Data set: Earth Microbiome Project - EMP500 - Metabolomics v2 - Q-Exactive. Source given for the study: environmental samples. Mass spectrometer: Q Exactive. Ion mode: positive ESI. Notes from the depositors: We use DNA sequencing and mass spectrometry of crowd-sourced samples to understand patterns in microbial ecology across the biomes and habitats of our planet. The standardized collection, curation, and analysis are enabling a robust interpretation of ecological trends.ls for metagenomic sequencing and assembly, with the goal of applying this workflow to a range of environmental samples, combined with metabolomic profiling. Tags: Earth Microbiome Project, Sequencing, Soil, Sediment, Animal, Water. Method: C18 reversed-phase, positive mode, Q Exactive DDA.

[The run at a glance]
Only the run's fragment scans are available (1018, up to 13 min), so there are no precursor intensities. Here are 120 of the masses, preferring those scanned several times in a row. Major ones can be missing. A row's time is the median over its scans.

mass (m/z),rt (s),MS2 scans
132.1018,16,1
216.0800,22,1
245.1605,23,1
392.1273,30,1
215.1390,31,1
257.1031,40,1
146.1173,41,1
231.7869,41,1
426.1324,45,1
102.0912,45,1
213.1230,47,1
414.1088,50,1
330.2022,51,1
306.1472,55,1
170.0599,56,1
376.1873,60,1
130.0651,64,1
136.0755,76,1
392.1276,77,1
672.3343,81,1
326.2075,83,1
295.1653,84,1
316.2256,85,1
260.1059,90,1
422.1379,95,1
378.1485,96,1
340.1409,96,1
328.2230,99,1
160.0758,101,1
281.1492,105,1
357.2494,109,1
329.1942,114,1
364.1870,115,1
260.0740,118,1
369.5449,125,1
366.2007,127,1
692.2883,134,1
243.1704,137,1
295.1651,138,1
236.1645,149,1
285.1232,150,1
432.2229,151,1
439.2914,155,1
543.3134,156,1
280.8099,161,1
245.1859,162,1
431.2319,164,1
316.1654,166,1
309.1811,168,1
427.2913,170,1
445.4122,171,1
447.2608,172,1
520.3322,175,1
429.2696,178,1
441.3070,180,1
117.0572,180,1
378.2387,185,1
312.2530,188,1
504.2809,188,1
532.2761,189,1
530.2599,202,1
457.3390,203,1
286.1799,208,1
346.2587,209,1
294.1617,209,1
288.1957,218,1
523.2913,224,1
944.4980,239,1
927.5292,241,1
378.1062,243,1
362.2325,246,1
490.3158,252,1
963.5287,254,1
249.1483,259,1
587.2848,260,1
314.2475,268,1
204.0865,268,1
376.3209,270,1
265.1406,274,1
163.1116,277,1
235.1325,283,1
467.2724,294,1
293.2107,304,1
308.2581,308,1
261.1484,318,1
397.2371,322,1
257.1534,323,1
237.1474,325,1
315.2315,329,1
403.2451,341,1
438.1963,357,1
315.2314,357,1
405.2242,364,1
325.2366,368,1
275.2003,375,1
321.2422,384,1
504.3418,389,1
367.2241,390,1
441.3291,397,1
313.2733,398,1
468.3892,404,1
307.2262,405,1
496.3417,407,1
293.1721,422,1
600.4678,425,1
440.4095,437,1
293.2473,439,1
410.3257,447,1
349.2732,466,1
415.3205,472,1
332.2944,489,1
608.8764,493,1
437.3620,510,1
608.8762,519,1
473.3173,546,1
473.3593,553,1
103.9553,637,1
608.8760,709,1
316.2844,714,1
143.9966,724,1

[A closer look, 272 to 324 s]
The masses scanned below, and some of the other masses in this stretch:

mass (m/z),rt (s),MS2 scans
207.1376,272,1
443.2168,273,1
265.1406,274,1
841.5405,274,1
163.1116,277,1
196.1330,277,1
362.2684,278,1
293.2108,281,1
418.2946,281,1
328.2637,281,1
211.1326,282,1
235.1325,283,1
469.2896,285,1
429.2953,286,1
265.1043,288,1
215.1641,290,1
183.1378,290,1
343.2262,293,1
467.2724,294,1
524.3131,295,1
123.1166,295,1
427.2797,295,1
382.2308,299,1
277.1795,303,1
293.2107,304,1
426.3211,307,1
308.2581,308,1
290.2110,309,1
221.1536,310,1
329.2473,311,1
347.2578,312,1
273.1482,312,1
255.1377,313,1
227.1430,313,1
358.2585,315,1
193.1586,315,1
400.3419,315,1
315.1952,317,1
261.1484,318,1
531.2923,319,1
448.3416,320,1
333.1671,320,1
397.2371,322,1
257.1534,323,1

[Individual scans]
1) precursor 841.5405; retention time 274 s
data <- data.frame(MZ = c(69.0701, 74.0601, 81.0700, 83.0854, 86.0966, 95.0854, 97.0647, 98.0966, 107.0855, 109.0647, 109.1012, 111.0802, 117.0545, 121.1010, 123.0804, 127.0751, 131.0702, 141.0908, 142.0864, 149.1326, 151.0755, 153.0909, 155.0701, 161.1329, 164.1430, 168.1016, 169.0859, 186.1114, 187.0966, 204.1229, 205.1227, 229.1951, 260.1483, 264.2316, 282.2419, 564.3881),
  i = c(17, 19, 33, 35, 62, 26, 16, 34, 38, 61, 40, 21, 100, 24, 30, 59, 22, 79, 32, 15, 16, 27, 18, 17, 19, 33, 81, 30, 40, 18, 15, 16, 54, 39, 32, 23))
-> Fragments with one fitting formula: 169.0859 C9H13O3+, 141.0908 C8H13O2+, 117.0545 C5H9O3+, 109.0647 C7H9O+, 86.0966 C5H12N+. Often a marker: 86.0966 (leucine or isoleucine immonium); isomers are possible.

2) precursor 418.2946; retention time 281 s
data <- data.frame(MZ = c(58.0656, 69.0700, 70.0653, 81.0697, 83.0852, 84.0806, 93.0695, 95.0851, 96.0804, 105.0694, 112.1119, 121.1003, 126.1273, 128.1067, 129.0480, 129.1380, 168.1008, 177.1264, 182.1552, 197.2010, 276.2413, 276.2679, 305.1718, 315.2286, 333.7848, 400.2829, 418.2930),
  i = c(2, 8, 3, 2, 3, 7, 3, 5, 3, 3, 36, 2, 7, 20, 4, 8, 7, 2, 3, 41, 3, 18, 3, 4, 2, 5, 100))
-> Assigned ions: 276.2679 C19H34N+, 128.1067 C7H14NO+, 112.1119 C7H14N+. Best ion formula, uncertain: C25H40NO4+. (p = 0.80)

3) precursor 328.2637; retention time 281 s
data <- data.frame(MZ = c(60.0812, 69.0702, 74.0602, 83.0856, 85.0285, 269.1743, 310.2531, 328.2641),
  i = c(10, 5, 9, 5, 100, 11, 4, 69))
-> Fragments with one fitting formula: 85.0285 C4H5O2+, 74.0602 C3H8NO+, 69.0702 C5H9+, 60.0812 C3H10N+. Often a marker: 85.0285 (the acylcarnitine marker); isomers are possible.

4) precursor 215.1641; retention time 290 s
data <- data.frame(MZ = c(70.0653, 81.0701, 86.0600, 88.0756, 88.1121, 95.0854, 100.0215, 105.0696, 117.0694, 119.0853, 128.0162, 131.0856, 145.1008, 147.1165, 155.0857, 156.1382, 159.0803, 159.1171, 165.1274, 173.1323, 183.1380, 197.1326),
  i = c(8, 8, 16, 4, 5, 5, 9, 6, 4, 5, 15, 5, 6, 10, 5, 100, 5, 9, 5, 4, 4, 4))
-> Best ion formula, uncertain: C12H23O3+. Another ion of the same compound would help confirm this. Much of the strong signal is not assigned to this ion.

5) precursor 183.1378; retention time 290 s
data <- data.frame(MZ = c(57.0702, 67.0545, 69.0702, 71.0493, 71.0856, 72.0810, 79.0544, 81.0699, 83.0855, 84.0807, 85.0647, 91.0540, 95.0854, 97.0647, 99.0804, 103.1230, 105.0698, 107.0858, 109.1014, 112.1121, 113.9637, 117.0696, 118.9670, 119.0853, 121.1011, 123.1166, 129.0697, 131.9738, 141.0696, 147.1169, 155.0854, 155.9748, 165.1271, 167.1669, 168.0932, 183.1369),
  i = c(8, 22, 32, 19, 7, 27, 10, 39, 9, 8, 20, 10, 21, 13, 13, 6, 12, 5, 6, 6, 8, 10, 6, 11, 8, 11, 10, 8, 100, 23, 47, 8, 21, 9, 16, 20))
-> Fragments: 147.1169 C11H15+, 81.0699 C6H9+, 69.0702 C5H9+. The ion is C11H19O2+. (p = 1.00)

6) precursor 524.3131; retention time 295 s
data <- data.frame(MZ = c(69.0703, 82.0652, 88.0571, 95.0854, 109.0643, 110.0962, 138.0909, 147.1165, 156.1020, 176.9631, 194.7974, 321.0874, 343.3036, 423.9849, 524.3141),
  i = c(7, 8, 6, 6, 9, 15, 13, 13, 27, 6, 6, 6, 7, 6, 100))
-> Fragments with one fitting formula: 156.1020 C8H14NO2+, 147.1165 C11H15+, 138.0909 C8H12NO+, 110.0962 C7H12N+, 109.0643 C7H9O+.

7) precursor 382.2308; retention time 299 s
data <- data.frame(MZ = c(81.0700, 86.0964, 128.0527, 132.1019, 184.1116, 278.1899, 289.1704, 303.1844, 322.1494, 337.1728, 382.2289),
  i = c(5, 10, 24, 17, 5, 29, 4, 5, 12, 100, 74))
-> Assigned product ions: 337.1728 C21H25N2S+, 278.1899 C20H24N+, 128.0527 C6H10NS+. Ion C23H32N3S+, likely [M+H]+ of C23H31N3S; structure open. (p = 0.86) Likely class: Indoles and derivatives.

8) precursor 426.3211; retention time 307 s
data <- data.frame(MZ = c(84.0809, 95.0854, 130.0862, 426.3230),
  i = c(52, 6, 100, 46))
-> Peaks explained: 130.0862 C6H12NO2+, 84.0809 C5H10N+. Best ion formula, uncertain: C24H44NO5+. (p = 0.78) Likely class: Carboxylic acids and derivatives.

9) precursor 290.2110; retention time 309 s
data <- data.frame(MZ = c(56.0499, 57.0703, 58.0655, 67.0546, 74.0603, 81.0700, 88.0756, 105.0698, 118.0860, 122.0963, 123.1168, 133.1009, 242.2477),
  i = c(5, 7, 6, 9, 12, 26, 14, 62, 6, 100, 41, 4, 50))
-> Assigned ions: 123.1168 C9H15+, 122.0963 C8H12N+, 105.0698 C8H9+, 88.0756 C4H10NO+, 81.0700 C6H9+, 74.0603 C3H8NO+. Ion C18H28NO2+, likely [M+H]+ of C18H27NO2; structure open. (p = 0.83)

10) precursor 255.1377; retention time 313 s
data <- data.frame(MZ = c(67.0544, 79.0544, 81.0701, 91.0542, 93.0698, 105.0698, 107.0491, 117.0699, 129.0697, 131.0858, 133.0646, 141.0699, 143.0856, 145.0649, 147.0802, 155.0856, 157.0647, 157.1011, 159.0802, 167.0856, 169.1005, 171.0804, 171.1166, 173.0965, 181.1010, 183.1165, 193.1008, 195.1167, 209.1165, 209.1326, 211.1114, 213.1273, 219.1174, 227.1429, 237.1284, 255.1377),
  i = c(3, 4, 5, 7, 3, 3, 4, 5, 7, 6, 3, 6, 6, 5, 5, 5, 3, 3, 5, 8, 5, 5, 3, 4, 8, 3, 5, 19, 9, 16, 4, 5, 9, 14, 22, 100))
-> Peaks explained: 227.1429 C16H19O+, 209.1326 C16H17+, 195.1167 C15H15+. The ion is C17H19O2+. (p = 1.00)

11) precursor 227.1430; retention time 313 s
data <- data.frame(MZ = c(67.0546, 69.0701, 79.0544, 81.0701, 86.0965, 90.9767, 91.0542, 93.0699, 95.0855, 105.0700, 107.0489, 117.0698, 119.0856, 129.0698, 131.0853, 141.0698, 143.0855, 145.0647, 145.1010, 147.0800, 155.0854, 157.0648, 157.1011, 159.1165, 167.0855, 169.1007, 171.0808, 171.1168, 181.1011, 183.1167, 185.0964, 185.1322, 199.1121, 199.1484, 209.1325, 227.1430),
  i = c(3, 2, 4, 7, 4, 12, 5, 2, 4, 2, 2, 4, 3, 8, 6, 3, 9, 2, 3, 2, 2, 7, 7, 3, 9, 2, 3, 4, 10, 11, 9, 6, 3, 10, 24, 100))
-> Neutral losses: H2O to 209.1325, CO to 199.1484, C3H6 to 185.0964, C2H6O to 181.1011. Fragments with one fitting formula: 157.1011 C12H13+, 143.0855 C11H11+, 131.0853 C10H11+, 129.0698 C10H9+, 81.0701 C6H9+.

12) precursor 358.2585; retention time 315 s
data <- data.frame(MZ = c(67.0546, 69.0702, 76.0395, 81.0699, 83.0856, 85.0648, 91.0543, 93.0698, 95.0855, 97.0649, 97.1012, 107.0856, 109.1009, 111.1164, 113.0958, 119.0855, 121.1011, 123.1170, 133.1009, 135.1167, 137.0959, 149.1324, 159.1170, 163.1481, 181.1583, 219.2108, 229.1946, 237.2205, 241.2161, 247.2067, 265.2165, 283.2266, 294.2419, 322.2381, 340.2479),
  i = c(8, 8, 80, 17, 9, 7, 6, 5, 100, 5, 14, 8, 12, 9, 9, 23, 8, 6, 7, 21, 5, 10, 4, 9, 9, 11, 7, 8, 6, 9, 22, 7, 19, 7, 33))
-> Fragment formulas: 340.2479 C19H34NO4+, 294.2419 C18H32NO2+, 265.2165 C17H29O2+, 135.1167 C10H15+, 95.0855 C7H11+, 76.0395 C2H6NO2+. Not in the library, but it fragments like 3-hydroxytetradecanoyl glycine (CCCCCCCCCCCC(O)CC(=O)NCC(=O)O) offset by +56.0262 = +C3H4O. Formula C19H35NO5, [M+H]+. The link is tentative.

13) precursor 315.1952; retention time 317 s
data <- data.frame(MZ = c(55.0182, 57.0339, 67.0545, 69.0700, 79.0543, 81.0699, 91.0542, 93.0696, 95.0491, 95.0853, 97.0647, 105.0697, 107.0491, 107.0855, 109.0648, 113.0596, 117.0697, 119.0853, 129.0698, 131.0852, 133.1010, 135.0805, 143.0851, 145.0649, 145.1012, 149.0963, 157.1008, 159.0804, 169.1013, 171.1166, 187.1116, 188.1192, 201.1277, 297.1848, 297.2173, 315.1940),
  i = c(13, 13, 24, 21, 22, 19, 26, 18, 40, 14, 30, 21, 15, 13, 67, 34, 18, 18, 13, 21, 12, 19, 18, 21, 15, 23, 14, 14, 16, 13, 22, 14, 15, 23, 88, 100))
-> Fragments: 109.0648 C7H9O+, 95.0491 C6H7O+. The ion is C20H27O3+. (p = 1.00)

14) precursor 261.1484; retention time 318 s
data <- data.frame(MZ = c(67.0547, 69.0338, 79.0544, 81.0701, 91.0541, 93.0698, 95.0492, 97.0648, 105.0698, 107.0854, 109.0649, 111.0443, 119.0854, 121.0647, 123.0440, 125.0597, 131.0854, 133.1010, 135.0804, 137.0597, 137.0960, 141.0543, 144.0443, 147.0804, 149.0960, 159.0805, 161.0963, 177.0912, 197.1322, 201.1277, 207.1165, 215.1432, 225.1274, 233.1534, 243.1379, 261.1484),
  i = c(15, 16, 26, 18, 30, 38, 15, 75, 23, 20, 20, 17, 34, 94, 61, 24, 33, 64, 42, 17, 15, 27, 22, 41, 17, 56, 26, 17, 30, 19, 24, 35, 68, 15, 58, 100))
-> Assigned ions: 225.1274 C16H17O+, 121.0647 C8H9O+, 97.0648 C6H9O+. The ion is C16H21O3+. (p = 1.00)

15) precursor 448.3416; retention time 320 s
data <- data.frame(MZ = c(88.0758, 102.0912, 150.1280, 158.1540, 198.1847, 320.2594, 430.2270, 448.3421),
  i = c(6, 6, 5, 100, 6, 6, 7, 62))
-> Assigned ions: 198.1847 C12H24NO+, 158.1540 C9H20NO+, 88.0758 C4H10NO+. The ion is C27H46NO4+. (p = 0.92)

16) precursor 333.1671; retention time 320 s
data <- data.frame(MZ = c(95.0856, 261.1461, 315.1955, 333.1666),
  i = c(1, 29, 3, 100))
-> Assigned product ions: 261.1461 C14H22NaO3+, 95.0856 C7H11+. The ion is C17H26NaO5+. (p = 0.93).
Possible structures for C17H26O5 [M+Na]+ (probability): CC1CCC2C(C)C(CC=O)OC3OC4(C)CCC1C32OO4: 0.07; [3-(1,4-dihydroxybutan-2-yloxy)-1-adamantyl] prop-2-enoate, C=CC(=O)OC12CC3CC(C1)CC(OC(CO)CCO)(C3)C2: 0.03; [3-(2,4-dihydroxybutoxy)-1-adamantyl] prop-2-enoate, C=CC(=O)OC12CC3CC(CC(OCC(O)CCO)(C3)C1)C2: 0.03; something else: 0.87

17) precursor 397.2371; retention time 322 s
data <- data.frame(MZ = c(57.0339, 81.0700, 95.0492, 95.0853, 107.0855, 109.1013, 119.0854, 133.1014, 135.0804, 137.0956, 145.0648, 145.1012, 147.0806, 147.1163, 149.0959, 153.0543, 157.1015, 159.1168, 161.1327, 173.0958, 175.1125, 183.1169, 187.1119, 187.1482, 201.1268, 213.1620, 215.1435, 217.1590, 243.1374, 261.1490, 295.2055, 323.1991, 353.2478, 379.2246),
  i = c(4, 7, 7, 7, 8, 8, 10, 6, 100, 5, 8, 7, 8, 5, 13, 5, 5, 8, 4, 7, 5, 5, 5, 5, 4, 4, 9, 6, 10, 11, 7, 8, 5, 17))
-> The ion is C25H33O4+. (p = 1.00)

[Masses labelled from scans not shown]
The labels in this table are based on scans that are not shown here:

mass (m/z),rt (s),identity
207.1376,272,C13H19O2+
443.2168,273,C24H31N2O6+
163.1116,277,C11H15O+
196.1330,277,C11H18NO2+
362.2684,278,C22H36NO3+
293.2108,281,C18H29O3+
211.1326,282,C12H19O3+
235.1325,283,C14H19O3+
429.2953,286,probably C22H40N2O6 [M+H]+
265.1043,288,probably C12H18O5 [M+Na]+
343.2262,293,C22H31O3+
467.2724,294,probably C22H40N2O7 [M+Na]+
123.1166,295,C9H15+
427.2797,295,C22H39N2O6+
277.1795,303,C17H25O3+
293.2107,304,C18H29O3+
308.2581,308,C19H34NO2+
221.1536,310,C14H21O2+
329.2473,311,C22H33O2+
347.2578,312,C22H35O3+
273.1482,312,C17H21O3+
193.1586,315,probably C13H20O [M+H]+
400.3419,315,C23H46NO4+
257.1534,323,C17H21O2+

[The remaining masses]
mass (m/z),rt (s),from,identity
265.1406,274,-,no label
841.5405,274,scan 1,no label
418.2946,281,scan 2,tentatively C25H40NO4+
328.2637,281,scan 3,no label
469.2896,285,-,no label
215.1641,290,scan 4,tentatively C12H23O3+ (the spectrum may be mixed)
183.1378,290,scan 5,C11H19O2+
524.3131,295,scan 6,no label
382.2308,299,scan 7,probably C23H31N3S [M+H]+
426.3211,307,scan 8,tentatively C24H44NO5+
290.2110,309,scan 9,probably C18H27NO2 [M+H]+
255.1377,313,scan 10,C17H19O2+
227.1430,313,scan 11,no label
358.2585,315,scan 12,probably C19H35NO5 [M+H]+
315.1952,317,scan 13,C20H27O3+
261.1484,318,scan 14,C16H21O3+
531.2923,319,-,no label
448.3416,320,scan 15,C27H46NO4+
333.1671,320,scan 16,C17H26NaO5+
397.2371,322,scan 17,C25H33O4+